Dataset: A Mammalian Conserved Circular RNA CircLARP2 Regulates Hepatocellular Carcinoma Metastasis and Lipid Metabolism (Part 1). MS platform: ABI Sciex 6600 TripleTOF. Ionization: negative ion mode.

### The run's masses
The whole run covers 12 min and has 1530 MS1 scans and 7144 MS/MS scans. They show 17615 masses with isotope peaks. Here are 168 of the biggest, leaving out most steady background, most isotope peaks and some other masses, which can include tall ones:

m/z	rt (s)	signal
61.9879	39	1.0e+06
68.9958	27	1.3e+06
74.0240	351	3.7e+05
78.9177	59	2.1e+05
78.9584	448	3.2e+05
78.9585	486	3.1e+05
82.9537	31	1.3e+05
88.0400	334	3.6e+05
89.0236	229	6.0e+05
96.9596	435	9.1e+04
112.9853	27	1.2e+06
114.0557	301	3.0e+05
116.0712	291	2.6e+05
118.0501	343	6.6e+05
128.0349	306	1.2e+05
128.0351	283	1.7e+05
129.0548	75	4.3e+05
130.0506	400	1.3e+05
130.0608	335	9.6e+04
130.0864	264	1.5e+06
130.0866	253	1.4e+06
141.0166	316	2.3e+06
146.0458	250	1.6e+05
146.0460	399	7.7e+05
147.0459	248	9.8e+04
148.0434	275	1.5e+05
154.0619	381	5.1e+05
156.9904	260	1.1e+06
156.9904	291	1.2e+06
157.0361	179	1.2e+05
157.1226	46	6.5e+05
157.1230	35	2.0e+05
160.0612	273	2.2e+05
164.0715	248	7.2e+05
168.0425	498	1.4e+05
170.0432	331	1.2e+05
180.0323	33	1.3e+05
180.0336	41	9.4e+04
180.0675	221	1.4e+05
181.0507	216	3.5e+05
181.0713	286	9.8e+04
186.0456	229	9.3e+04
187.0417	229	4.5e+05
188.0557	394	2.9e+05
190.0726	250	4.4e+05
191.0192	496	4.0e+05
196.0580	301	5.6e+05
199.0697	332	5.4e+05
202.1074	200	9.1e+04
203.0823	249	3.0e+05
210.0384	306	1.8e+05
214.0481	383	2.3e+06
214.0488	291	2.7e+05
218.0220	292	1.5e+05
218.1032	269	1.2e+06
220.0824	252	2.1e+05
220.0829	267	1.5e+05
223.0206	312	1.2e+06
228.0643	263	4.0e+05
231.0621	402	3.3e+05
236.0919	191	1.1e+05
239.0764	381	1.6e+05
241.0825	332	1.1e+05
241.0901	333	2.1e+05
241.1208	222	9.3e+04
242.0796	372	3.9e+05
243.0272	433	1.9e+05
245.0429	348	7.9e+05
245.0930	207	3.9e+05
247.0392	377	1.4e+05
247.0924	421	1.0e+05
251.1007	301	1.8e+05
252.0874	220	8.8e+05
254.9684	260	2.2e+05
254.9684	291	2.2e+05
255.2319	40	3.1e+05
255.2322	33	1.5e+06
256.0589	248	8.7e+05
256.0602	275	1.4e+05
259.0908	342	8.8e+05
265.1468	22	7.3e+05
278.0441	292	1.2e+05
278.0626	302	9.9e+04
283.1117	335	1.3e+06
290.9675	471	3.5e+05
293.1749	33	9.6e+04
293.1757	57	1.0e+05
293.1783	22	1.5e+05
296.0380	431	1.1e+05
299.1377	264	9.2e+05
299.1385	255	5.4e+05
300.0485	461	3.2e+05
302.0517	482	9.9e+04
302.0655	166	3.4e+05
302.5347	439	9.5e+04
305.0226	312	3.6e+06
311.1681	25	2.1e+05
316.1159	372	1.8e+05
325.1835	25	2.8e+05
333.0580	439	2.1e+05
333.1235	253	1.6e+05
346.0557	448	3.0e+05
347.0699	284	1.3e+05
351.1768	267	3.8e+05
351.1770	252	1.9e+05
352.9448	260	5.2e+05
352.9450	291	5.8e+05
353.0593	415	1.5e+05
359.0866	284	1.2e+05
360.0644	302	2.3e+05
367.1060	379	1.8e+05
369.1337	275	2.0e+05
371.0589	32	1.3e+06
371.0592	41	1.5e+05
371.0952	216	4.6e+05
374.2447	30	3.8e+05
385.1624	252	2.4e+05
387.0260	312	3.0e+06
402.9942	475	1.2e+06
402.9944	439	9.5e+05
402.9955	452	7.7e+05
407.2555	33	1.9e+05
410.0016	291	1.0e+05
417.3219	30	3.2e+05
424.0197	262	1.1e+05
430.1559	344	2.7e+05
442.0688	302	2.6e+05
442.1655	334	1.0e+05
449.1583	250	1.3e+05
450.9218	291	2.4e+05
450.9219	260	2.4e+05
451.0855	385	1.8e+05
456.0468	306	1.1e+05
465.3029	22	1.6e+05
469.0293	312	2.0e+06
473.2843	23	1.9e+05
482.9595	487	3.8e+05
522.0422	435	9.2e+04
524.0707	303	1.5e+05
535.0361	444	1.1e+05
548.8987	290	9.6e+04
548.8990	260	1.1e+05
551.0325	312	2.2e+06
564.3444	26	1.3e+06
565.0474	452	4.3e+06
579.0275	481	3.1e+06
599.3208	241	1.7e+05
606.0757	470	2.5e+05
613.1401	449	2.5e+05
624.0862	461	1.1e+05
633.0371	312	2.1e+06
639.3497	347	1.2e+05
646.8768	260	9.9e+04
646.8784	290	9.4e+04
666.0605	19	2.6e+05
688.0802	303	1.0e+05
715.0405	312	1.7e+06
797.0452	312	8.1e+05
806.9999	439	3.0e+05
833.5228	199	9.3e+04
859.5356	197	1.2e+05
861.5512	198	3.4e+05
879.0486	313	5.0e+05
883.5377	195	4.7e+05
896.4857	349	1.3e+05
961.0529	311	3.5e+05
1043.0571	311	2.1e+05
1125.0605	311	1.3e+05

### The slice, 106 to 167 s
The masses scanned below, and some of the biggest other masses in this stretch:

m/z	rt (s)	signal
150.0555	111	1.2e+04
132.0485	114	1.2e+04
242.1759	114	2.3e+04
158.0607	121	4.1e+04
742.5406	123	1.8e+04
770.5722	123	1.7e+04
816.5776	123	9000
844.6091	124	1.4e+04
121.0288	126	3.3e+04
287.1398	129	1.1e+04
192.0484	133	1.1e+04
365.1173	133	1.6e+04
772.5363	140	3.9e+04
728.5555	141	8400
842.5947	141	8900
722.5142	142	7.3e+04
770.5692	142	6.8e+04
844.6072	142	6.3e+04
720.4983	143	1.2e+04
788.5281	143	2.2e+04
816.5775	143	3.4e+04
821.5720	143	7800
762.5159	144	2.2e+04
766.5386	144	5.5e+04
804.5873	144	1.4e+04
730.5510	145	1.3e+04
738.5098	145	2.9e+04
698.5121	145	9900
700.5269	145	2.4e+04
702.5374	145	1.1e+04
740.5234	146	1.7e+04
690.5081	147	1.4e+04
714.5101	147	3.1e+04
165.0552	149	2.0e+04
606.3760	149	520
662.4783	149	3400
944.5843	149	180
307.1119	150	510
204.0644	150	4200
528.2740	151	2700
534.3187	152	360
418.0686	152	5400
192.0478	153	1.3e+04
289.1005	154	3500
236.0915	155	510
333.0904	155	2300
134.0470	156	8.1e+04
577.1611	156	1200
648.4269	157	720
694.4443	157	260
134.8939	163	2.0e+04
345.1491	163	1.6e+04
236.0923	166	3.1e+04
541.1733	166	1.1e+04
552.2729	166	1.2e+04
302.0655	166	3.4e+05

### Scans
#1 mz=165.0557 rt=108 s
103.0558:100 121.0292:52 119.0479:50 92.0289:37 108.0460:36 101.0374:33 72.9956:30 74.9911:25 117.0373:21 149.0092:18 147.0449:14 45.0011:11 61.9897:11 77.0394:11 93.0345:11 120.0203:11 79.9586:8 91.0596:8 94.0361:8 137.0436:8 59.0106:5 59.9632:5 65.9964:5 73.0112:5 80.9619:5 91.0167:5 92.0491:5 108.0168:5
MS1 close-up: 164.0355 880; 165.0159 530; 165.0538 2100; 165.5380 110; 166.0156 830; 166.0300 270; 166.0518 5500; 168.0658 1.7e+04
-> The ion is C9H9O3-.

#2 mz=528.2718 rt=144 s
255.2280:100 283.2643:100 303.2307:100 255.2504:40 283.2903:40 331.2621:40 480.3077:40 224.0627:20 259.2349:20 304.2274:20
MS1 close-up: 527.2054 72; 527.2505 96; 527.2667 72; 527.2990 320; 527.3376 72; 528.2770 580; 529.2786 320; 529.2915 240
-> The ion is C24H44NNaO8P-. This ion alone may not settle the call. Confidence 0.92.
Peak assignments: 283.2643 C18H35O2-

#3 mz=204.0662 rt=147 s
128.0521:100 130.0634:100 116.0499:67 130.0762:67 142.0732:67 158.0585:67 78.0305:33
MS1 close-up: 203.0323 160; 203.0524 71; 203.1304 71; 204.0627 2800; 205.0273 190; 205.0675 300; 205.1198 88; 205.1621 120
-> The ion is C11H10NO3-.

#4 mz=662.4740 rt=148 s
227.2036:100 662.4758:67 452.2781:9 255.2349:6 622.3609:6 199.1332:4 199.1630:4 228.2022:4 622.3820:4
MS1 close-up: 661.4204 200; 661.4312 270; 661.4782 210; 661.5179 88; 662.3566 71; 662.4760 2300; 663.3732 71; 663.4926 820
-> Tentative composition C35H69NO8P-. This scan alone may not settle the call.

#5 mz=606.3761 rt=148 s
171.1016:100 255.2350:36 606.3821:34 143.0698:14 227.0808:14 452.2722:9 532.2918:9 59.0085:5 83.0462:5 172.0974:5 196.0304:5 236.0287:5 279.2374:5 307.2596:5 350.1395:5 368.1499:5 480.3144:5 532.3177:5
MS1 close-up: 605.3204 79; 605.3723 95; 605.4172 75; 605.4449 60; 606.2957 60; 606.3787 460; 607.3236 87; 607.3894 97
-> The ion is C30H57NO9P-. Confidence 1.00.
Peak assignments: 171.1016 C9H15O3-; 172.0974 C8H14NO3-; 227.0808 C10H13NO5-•; 350.1395 C14H25NO7P-; 368.1499 C14H27NO8P-; 606.3821 C30H57NO9P- precursor

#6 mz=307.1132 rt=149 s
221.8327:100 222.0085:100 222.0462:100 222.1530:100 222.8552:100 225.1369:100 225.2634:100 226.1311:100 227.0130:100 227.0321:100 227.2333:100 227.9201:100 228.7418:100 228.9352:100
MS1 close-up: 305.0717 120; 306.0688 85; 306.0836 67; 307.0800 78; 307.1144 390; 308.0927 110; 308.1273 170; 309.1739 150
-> The ion is C15H19N2O3S-. This scan alone may not settle the call. Some main peaks are unassigned, so the spectrum may be mixed.

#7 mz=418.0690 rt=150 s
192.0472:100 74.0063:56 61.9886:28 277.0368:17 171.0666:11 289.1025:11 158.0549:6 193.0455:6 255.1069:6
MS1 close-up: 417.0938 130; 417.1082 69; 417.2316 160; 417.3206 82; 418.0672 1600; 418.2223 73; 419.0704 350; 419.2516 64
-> Tentative formulas, best first: C16H15F3N3O5S-, score 0.40.

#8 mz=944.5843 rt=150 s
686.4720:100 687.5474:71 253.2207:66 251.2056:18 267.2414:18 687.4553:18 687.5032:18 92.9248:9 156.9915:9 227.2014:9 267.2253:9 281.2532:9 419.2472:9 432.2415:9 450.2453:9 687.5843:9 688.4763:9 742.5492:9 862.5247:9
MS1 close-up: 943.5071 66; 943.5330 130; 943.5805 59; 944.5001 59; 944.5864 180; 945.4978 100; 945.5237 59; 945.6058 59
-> Tentative composition C47H86F3NO12P-. This ion alone may not settle the call. Confidence 0.75.
Peak assignments: 227.2014 C14H27O2-

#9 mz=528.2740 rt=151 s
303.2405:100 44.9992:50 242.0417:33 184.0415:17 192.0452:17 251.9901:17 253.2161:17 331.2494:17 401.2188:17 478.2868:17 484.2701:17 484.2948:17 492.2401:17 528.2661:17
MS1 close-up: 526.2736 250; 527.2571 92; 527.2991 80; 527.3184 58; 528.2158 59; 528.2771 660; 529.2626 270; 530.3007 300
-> Tentative composition C24H44NNaO8P-. This ion alone may not settle the call. Confidence 0.55.
Peak assignments: 44.9992 CHO2-; 184.0415 C11H6NO2-; 331.2494 C18H35O5-; 528.2661 C24H44NNaO8P- precursor

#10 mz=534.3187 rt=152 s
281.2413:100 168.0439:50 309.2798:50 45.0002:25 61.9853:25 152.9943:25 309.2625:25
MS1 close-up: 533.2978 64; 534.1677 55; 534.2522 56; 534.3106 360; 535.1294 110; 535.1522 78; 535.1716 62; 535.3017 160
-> Tentatively the lipid PE 21:1 (C26H50NO8P, [M-H]-). This scan alone may not settle the call. Confidence 0.57.
Peak assignments: 168.0439 C4H11NO4P-; 309.2798 C20H37O2-

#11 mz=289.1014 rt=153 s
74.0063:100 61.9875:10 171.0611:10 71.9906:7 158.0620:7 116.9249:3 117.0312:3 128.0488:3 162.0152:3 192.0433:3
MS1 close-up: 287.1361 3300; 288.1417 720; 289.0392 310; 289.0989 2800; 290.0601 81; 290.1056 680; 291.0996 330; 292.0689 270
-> The ion is C15H17N2O2S-. Confidence 0.99.
Peak assignments: 71.9906 C2H2NS-; 74.0063 C2H4NS-; 158.0620 C10H8NO-

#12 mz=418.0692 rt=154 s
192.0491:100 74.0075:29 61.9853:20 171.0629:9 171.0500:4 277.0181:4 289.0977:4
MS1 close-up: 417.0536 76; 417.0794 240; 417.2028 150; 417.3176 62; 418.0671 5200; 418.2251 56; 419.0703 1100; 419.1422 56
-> Tentative formulas, best first: C16H15F3N3O5S-, score 0.38.

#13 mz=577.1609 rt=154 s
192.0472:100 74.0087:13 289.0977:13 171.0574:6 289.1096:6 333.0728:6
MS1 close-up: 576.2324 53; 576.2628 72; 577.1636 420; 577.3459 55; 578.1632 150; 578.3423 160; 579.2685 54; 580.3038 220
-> Tentative formulas, best first: C24H35O12P2-, score 0.45.

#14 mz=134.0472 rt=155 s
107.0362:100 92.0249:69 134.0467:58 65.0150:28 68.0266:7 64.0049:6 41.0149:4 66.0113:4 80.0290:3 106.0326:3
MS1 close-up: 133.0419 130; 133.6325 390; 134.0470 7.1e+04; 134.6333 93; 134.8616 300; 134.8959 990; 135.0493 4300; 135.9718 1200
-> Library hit: Adenine; C5H5N5; [M-H]-; Nc1ncnc2[nH]cnc12.
Peak assignments: 65.0150 C3HN2- (C2H3N3 lost); 92.0249 C4H2N3- (CH2N2 lost); 107.0362 C4H3N4- (HCN lost); 134.0467 C5H4N5- precursor

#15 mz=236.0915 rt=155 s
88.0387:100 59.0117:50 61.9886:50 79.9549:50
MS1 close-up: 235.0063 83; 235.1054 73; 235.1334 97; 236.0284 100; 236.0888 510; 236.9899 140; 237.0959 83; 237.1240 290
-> The ion is C12H14NO4-. This scan alone may not settle the call. Some main peaks are unassigned, so the spectrum may be mixed.

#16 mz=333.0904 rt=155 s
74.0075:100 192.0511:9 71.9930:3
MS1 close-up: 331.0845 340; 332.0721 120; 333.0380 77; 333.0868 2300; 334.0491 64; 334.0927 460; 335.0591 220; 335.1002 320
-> Penicillin G, CC1(C)SC2C(NC(=O)Cc3ccccc3)C(=O)N2C1C(=O)O or a close isomer (C16H18N2O4S, [M-H]-). Confidence 0.90.
Peak assignments: 74.0075 C2H4NS-

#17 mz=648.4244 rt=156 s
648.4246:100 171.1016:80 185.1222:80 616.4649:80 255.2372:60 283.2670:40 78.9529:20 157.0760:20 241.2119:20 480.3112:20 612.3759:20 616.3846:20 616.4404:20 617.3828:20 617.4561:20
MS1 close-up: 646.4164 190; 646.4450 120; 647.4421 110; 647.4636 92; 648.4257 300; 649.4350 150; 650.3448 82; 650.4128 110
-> Tentative composition C33H63NO9P-. This scan alone may not settle the call. The spectrum may be mixed.

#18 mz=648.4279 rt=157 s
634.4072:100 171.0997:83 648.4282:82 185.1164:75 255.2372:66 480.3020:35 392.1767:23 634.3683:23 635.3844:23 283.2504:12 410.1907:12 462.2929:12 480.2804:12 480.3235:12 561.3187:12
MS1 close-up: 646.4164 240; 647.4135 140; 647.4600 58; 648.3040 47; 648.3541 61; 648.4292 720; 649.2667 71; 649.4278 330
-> Tentative composition C33H63NO9P-. This scan alone may not settle the call. Some main peaks are unassigned, so the spectrum may be mixed.

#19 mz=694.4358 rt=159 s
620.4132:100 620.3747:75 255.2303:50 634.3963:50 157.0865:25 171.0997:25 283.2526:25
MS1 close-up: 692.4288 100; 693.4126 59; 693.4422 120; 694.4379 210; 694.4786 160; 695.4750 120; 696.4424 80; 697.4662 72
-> Tentative composition C34H65NO11P-. This ion alone may not settle the call. The spectrum may be mixed.

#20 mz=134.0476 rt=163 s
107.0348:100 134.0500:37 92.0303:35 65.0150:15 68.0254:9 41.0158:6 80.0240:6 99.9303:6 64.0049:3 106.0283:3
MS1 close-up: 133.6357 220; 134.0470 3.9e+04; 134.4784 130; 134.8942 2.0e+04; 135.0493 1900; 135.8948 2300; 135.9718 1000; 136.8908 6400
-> The ion is C5H4N5-. This scan alone may not settle the call. Some main peaks are unassigned, so the spectrum may be mixed.

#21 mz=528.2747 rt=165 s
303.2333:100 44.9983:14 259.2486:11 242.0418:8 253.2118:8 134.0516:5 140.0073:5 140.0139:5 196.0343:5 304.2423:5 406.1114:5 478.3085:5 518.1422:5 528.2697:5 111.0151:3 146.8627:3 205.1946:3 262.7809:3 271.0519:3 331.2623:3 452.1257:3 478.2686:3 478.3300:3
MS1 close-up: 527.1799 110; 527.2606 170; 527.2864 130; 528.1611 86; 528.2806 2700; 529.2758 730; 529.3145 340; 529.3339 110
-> Ion C26H43NO8P-, likely [M-H]- of C26H44NO8P; structure open. Confidence 0.81. Class: Glycerophospholipids. This scan alone may not settle the call.
Peak assignments: 44.9983 CHO2-; 242.0418 C6H13NO7P-; 303.2333 C20H31O2-; 528.2697 C26H43NO8P- precursor
Structure candidates for C26H44NO8P [M-H]-, most likely first: CCCCCC=CCC=CCC=CCC=CCCCC(=O)OC(COC=O)COP(=O)(O)OCCN (in silico) 9%; CCCCCC=CCC=CCC=CCC=CCCCC(=O)OCC(COP(=O)(O)OCCN)OC=O (in silico) 4%; other 87%

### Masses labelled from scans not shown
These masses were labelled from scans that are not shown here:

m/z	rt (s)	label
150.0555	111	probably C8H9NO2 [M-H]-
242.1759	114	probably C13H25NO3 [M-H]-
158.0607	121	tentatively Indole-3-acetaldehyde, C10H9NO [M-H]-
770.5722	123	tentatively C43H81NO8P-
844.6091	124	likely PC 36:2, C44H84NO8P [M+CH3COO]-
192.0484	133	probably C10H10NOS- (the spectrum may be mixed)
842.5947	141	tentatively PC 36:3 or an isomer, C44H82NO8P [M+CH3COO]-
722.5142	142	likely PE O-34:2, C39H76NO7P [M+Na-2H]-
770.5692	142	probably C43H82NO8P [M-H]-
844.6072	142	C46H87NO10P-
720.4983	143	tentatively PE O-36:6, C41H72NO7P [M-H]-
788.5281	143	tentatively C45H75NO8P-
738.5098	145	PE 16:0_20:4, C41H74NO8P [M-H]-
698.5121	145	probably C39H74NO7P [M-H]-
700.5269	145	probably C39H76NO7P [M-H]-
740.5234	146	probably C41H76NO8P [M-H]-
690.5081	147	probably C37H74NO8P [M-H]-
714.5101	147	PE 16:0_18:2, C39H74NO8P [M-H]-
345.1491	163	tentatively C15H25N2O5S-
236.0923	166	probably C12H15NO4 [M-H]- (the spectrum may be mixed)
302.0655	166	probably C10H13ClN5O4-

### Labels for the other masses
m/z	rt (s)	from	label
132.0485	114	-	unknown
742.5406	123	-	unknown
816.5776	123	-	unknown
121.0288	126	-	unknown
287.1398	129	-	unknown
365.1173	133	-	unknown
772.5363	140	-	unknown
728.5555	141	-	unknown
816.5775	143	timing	probably [M+HCOO]- of the molecule that gives 770.5692 (C43H82NO8P)
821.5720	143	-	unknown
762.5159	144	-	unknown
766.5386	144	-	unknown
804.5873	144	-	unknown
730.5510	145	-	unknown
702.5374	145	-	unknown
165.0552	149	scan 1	probably C9H9O3-
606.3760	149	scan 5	C30H57NO9P-
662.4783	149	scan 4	tentatively C35H69NO8P-
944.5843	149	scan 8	tentatively C47H86F3NO12P-
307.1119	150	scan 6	probably C15H19N2O3S- (the spectrum may be mixed)
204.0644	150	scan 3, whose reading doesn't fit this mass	unknown
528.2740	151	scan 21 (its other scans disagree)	probably C26H44NO8P [M-H]-
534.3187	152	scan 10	tentatively PE 21:1, C26H50NO8P [M-H]-
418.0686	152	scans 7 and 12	unknown
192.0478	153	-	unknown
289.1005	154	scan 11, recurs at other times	C15H17N2O2S- (perhaps background, or a peak's tail)
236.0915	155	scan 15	probably C12H14NO4- (the spectrum may be mixed)
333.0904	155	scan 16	Penicillin G or an isomer, C16H18N2O4S [M-H]-
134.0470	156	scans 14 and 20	putatively Adenine, C5H5N5 [M-H]-
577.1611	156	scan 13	unknown
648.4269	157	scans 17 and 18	tentatively C33H63NO9P- (the spectrum may be mixed)
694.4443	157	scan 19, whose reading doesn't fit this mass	unknown
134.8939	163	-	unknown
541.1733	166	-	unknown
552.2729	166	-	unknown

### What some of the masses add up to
- At 142 s, 2 masses probably come from one molecule, C43H82NO8P: 770.5692 [M-H]- and 816.5775 [M+HCOO]-.